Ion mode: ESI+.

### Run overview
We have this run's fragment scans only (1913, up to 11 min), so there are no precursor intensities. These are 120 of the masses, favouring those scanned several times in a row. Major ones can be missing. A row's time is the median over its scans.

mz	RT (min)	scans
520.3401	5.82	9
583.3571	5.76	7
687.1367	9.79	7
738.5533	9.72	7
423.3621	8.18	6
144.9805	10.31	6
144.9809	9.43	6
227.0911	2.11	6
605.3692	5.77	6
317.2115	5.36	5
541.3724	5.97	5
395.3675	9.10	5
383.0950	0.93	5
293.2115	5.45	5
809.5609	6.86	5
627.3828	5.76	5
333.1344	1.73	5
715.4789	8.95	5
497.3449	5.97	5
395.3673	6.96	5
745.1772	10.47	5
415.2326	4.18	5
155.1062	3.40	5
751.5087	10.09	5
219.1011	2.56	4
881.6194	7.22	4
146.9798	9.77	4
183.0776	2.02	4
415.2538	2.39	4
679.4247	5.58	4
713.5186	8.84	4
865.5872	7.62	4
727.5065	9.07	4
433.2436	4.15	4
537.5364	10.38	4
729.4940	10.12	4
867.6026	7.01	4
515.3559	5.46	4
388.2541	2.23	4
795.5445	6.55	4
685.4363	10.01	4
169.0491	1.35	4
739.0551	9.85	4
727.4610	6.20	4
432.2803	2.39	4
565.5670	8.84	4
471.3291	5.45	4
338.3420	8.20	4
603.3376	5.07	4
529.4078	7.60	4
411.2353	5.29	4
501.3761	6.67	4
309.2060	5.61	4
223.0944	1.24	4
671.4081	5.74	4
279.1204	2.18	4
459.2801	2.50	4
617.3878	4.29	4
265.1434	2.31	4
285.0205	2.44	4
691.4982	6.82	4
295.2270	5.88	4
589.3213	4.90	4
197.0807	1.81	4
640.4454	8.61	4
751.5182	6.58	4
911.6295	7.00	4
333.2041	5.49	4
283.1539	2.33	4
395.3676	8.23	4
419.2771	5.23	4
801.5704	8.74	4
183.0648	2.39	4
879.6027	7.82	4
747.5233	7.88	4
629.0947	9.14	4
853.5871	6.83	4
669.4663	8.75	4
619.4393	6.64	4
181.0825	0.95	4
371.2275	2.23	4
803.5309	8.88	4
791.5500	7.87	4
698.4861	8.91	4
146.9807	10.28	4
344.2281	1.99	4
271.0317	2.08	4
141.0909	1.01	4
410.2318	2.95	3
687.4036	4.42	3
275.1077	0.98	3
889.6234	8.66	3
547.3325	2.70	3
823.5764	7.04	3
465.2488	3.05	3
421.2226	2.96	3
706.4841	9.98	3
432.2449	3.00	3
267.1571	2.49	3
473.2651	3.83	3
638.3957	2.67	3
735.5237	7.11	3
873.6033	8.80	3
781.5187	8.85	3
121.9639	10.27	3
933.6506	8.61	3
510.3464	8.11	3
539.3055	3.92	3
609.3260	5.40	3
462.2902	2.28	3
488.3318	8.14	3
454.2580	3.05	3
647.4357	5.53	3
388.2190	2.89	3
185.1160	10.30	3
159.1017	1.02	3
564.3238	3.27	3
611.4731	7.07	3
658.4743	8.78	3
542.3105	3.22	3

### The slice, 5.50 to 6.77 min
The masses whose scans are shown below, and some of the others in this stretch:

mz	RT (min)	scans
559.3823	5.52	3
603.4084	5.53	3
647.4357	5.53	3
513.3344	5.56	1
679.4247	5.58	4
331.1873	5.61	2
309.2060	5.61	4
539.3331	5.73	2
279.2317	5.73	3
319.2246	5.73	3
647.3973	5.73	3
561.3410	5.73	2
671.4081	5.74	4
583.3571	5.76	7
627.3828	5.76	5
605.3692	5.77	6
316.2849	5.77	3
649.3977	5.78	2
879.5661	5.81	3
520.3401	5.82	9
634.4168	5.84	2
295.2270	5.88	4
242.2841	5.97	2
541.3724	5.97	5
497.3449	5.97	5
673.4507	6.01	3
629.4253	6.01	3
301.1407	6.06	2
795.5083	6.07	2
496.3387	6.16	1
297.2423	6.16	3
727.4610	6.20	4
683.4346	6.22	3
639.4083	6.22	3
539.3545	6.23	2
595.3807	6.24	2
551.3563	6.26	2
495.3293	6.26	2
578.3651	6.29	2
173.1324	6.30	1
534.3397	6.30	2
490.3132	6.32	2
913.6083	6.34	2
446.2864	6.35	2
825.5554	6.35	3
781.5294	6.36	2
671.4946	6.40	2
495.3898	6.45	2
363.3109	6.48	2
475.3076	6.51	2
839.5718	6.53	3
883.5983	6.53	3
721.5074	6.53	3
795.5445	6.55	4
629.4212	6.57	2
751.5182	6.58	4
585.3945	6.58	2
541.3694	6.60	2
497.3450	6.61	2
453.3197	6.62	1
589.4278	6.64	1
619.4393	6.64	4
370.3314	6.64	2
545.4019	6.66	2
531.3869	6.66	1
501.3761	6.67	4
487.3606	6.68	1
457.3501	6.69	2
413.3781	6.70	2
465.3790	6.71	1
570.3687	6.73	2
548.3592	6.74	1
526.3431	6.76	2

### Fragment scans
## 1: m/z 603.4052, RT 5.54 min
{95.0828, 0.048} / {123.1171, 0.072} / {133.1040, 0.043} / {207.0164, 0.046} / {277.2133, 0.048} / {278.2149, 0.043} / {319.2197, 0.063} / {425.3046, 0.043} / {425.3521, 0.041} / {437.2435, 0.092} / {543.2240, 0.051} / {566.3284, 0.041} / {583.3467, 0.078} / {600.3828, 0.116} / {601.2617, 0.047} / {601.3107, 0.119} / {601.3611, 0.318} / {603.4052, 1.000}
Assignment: Small ions: 123.1171 C9H15+. No confident formula. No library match.

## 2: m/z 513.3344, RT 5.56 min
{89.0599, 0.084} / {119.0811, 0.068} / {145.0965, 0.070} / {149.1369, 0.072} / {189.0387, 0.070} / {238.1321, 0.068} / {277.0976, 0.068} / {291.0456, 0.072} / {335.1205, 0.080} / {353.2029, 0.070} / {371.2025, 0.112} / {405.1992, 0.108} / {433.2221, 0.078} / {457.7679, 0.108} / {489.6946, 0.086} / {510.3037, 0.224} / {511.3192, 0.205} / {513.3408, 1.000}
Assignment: Small ions: 145.0965 C6H13N2O2+, 119.0811 C4H11N2O2+, 89.0599 C4H9O2+. Possible markers: 89.0599 (polyethylene glycol unit). No confident formula. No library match.

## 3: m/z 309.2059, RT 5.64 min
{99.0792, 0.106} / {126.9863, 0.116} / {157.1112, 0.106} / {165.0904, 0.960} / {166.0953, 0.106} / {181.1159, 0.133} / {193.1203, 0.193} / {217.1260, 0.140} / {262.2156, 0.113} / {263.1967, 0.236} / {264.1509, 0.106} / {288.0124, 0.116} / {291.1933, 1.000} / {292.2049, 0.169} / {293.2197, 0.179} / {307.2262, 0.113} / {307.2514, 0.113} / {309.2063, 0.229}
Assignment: The ion is C18H29O4+.

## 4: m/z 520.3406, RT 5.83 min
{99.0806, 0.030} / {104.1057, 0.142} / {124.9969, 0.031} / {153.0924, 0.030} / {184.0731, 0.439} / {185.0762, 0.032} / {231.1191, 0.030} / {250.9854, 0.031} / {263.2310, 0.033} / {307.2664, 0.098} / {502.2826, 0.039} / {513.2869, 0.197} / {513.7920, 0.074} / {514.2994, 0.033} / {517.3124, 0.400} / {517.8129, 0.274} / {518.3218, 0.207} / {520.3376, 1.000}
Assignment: LPC 18:2, C26H50NO7P, [M+H]+; lysophosphatidylcholine by its class-specific fragments. The chain is known only by its carbons and double bonds.

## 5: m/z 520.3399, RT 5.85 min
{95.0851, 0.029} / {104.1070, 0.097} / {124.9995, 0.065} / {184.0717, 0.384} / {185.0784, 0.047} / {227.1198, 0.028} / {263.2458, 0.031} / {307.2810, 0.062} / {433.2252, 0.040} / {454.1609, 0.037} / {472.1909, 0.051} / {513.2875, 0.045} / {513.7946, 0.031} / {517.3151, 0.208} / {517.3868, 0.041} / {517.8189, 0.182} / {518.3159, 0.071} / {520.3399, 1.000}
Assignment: Level 3: LPC 18:2 | C26H50NO7P | [M+H]+.

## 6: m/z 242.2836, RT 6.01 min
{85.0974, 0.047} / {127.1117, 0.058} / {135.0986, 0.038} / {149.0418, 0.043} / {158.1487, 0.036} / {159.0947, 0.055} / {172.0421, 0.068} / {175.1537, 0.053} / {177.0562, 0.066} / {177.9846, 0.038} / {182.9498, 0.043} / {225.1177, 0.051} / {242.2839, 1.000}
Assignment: Tentative composition C16H36N+. A better scan would help confirm this.

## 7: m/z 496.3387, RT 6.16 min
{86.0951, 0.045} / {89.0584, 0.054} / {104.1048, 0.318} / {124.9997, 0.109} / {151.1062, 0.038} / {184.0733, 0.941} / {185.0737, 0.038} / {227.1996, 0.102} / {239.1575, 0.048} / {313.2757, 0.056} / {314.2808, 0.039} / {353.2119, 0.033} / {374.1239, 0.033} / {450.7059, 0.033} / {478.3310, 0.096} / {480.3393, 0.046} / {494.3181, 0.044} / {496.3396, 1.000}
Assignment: The ion is C24H51NO7P+. Class: Glycerophospholipids.

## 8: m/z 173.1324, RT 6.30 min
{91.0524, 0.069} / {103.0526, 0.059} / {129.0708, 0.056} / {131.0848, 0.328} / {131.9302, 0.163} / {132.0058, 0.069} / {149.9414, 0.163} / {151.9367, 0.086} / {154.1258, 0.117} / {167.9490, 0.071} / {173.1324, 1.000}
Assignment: Neutral losses: C3H6 to 131.0848. Tentative composition C13H17+.

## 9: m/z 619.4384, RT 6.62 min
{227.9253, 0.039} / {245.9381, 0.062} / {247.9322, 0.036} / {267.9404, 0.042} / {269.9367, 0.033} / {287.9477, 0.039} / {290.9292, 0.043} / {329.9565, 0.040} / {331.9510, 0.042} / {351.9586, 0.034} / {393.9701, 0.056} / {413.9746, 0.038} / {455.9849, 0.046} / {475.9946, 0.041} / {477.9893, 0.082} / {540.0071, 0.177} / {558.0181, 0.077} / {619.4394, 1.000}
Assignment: The ion is C31H64NaO10+. Another ion of the same compound would help confirm this.

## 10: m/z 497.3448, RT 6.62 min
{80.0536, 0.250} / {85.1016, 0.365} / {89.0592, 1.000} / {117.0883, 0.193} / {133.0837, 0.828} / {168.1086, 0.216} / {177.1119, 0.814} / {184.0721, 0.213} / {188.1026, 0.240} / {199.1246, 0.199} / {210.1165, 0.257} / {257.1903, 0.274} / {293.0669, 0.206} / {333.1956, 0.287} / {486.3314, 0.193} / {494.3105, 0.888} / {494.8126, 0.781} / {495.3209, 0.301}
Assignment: Tentative composition C28H49O7+. A better scan would help confirm this.

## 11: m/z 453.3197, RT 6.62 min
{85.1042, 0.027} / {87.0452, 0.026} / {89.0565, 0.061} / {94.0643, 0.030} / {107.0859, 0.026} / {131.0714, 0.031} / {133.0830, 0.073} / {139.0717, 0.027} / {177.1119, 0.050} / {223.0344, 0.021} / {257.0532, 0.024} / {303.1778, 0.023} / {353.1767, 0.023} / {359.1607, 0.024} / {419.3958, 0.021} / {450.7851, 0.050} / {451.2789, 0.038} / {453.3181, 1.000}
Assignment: Small ions: 107.0859 C8H11+, 94.0643 C6H8N+. No confident formula. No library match.

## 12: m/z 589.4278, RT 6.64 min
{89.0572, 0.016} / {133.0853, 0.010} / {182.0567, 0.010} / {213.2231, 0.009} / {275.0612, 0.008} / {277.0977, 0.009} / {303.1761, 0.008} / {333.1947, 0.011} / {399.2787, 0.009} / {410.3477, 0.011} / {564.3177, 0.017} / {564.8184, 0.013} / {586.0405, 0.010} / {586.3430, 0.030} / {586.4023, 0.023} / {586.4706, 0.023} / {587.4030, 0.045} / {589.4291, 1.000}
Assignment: Tentative composition C30H62NaO9+. A better scan would help confirm this.

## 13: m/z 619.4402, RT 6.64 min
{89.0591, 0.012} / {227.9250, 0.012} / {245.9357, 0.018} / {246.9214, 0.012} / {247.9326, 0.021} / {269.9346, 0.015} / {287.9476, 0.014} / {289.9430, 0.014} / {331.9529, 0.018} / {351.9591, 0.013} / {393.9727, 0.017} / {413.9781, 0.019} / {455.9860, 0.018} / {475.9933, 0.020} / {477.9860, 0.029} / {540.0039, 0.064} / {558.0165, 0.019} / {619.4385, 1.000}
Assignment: The ion is C31H64NaO10+. Another ion of the same compound would help confirm this.

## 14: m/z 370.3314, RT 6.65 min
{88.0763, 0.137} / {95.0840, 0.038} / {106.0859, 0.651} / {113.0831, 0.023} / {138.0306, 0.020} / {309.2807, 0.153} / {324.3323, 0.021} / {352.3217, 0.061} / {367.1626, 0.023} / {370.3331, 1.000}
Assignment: Small ions: 106.0859 C4H12NO2+. Ranked ion formulas (unconfirmed): C22H44NO3+, score 0.51. Top candidate: [M+H]+ of C22H43NO3. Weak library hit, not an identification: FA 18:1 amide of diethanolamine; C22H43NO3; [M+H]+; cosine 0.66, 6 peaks.

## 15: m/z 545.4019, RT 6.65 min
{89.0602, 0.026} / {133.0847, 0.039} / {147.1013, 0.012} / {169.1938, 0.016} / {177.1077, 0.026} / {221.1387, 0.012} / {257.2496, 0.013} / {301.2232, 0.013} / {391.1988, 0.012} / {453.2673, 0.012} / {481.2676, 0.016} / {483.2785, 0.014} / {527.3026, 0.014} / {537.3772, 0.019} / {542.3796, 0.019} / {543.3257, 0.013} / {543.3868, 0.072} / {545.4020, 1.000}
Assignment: Tentative composition C30H57O8+. A better scan would help confirm this.

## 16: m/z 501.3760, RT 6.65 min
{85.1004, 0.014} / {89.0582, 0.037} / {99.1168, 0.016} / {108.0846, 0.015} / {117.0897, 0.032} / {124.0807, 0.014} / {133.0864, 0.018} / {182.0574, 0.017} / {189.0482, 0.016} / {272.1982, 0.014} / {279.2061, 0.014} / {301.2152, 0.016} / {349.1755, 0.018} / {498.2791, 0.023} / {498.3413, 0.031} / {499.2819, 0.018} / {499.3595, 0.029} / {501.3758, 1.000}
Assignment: Tentative composition C26H54NaO7+. A better scan would help confirm this.

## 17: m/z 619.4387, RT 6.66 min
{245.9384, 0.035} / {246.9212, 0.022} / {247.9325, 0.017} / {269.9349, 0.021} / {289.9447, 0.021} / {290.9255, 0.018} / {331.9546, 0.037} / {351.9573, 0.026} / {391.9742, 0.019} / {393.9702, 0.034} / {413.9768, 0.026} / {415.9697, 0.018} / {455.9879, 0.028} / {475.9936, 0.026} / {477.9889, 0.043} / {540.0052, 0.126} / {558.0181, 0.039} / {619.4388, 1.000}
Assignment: The ion is C31H64NaO10+. Another ion of the same compound would help confirm this.

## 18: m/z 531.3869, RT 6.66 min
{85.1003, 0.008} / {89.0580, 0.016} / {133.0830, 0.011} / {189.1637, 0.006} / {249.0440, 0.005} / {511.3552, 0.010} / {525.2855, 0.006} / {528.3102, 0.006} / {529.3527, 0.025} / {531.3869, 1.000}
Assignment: Tentative composition C27H56NaO8+. A better scan would help confirm this.

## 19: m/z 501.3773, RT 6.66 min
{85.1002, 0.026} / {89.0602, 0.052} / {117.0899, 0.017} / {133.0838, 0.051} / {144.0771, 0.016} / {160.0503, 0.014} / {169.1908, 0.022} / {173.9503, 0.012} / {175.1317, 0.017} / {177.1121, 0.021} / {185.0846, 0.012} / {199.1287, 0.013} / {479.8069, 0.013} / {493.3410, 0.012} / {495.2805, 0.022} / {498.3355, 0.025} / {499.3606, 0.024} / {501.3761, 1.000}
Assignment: Tentative composition C26H54NaO7+. A better scan would help confirm this.

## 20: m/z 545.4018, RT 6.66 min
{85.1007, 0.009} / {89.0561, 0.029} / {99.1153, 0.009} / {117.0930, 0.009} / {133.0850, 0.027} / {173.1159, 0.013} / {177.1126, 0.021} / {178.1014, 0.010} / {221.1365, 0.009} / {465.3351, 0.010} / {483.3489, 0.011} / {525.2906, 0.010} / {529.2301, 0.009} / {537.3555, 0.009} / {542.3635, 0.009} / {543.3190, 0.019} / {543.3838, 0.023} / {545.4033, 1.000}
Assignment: Tentative composition C30H57O8+. A better scan would help confirm this.

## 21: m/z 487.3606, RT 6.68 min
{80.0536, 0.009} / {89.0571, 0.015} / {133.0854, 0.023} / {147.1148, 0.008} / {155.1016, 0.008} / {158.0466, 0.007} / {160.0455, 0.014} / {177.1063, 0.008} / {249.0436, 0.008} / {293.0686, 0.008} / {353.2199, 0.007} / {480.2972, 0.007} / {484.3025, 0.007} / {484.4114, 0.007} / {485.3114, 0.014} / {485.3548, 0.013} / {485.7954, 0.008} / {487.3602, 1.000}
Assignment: Tentative composition C25H52NaO7+. A better scan would help confirm this.

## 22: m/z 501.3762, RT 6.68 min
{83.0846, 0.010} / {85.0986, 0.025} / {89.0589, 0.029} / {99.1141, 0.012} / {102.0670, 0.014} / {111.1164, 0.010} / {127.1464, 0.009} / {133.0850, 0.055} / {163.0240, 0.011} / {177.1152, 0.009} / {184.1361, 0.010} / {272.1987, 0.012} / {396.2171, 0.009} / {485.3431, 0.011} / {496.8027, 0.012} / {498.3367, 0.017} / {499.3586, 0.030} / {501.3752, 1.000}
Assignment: Tentative composition C26H54NaO7+. A better scan would help confirm this.

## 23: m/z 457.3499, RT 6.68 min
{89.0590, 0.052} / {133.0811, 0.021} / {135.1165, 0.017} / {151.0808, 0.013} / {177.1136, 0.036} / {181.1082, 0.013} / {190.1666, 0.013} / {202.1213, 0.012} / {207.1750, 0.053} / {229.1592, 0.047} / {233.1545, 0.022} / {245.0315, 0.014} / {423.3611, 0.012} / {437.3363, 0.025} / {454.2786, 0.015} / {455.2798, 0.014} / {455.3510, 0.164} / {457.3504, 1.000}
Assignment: Small ions: 135.1165 C10H15+, 89.0590 C4H9O2+. Possible markers: 89.0590 (polyethylene glycol unit). No confident formula. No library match.

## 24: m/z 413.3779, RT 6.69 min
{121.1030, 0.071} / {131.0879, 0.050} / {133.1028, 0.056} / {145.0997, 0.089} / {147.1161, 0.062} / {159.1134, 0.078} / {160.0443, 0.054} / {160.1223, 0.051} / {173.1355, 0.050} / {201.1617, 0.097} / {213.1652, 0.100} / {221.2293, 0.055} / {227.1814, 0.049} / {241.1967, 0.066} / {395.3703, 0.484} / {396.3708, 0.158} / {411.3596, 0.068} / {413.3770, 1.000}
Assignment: The ion is C29H49O+.

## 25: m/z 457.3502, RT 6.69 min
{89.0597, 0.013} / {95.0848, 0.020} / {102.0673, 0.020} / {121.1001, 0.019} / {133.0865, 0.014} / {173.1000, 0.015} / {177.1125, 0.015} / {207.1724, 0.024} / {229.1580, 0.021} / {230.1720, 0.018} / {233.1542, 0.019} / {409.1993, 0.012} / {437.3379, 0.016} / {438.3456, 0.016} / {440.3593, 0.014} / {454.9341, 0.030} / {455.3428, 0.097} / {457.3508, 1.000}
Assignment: Small ions: 121.1001 C9H13+, 95.0848 C7H11+, 89.0597 C4H9O2+. No confident formula. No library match.

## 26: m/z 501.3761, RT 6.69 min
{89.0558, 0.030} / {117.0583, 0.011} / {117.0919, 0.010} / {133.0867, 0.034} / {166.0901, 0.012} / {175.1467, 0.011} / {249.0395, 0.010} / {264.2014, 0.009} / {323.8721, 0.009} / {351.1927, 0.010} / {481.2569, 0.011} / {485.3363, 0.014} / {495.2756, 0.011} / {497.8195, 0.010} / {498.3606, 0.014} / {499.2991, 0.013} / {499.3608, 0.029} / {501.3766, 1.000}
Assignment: Tentative composition C26H54NaO7+. A better scan would help confirm this.

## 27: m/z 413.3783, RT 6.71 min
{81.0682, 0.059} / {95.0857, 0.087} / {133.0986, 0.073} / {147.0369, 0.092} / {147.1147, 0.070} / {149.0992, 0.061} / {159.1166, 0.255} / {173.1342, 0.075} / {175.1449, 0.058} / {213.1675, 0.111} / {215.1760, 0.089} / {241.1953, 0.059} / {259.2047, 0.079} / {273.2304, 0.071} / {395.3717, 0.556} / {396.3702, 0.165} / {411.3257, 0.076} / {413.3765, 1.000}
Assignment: The ion is C29H49O+.

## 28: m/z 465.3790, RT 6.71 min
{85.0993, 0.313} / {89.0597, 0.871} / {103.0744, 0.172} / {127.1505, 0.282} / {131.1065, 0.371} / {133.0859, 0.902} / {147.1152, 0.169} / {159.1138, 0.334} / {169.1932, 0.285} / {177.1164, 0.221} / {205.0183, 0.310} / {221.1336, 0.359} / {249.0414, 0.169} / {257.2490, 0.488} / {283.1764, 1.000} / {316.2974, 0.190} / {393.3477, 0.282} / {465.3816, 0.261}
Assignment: Ion C25H53O7+, likely [M+H]+ of C25H52O7; structure open.

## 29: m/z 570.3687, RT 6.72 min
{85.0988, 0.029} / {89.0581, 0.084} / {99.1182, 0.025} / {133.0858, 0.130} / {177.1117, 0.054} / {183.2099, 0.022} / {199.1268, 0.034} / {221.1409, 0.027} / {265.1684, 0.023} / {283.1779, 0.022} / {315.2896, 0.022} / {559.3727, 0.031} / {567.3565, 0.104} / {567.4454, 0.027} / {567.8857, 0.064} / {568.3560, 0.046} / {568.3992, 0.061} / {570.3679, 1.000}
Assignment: Small ions: 133.0858 C6H13O3+. Possible markers: 133.0858 (polyethylene glycol unit). No confident formula. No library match.

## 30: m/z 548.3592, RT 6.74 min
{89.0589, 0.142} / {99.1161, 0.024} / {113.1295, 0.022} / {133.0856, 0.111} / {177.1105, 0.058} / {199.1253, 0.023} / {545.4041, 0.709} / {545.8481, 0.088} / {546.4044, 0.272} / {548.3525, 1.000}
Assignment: Small ions: 133.0856 C6H13O3+, 89.0589 C4H9O2+. Possible markers: 133.0856 (polyethylene glycol unit), 89.0589 (polyethylene glycol unit). No confident formula. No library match.

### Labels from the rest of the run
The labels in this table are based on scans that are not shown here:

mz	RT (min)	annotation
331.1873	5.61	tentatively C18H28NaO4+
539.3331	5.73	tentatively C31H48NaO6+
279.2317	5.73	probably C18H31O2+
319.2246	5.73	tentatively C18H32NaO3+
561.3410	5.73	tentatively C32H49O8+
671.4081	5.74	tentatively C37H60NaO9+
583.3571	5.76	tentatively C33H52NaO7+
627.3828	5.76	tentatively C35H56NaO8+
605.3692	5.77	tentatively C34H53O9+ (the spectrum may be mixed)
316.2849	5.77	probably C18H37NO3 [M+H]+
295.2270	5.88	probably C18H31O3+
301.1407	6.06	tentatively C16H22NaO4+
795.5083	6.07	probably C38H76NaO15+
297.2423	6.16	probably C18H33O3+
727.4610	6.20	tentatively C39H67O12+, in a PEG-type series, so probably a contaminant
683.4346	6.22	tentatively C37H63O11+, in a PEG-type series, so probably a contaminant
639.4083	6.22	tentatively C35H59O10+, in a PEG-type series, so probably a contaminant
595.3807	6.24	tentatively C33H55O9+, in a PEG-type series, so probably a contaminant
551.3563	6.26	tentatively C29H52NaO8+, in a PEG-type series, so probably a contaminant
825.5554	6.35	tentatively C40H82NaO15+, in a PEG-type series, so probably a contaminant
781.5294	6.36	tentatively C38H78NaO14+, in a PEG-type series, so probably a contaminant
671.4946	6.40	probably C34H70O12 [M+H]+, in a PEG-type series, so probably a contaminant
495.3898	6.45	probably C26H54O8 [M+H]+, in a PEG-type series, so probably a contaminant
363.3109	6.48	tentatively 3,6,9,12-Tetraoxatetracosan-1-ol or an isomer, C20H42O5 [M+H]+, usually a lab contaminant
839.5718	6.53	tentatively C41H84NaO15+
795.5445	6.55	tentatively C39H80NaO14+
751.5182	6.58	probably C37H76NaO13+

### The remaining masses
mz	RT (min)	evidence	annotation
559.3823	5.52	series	likely a PEG-type polymer or detergent, in a series 44.026 Da apart in neutral mass
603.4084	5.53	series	likely a PEG-type polymer or detergent, in a series 44.026 Da apart in neutral mass
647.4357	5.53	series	likely a PEG-type polymer or detergent, in a series 44.026 Da apart in neutral mass
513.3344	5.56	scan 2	unlabelled
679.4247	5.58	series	likely a PEG-type polymer or detergent, in a series 44.026 Da apart in neutral mass
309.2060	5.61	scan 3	C18H29O4+
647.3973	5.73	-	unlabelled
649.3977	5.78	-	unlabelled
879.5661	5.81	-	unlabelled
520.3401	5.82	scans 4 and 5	LPC 18:2, C26H50NO7P [M+H]+
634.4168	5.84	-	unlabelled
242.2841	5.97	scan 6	tentatively C16H36N+
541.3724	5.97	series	likely a PEG-type polymer or detergent, in a series 44.026 Da apart in neutral mass
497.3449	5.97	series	likely a PEG-type polymer or detergent, in a series 44.026 Da apart in neutral mass
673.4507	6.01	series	likely a PEG-type polymer or detergent, in a series 44.026 Da apart in neutral mass
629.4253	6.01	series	likely a PEG-type polymer or detergent, in a series 44.026 Da apart in neutral mass
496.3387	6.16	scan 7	C24H51NO7P+
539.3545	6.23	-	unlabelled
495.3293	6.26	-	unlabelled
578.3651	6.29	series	likely a PEG-type polymer or detergent, in a series 44.026 Da apart in neutral mass
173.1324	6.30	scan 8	tentatively C13H17+
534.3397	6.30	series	likely a PEG-type polymer or detergent, in a series 44.026 Da apart in neutral mass
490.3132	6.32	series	likely a PEG-type polymer or detergent, in a series 44.026 Da apart in neutral mass
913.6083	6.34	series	likely a PEG-type polymer or detergent, in a series 44.026 Da apart in neutral mass
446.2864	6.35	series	likely a PEG-type polymer or detergent, in a series 44.026 Da apart in neutral mass
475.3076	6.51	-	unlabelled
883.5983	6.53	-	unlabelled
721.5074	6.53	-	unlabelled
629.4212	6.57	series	likely a PEG-type polymer or detergent, in a series 44.026 Da apart in neutral mass
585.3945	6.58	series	likely a PEG-type polymer or detergent, in a series 44.026 Da apart in neutral mass
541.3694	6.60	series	likely a PEG-type polymer or detergent, in a series 44.026 Da apart in neutral mass
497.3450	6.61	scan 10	tentatively C28H49O7+, in a PEG-type series, so probably a contaminant
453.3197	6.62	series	likely a PEG-type polymer or detergent, in a series 44.026 Da apart in neutral mass
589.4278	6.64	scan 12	tentatively C30H62NaO9+
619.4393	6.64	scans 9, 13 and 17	probably C31H64NaO10+
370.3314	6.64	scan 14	unlabelled
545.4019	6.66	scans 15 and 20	tentatively C30H57O8+
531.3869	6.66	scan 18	tentatively C27H56NaO8+
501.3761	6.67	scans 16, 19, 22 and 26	tentatively C26H54NaO7+
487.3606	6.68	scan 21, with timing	probably [M+Na]+ of the molecule that gives 465.3790 (C25H52O7)
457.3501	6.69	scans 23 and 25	unlabelled
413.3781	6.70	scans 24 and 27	probably C29H49O+
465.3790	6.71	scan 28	probably C25H52O7 [M+H]+
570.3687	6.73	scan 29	unlabelled
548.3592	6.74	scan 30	unlabelled
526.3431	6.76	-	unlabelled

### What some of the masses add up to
- At 6.71 min, 2 masses probably come from one molecule, C25H52O7: 465.3790 [M+H]+ and 487.3606 [M+Na]+.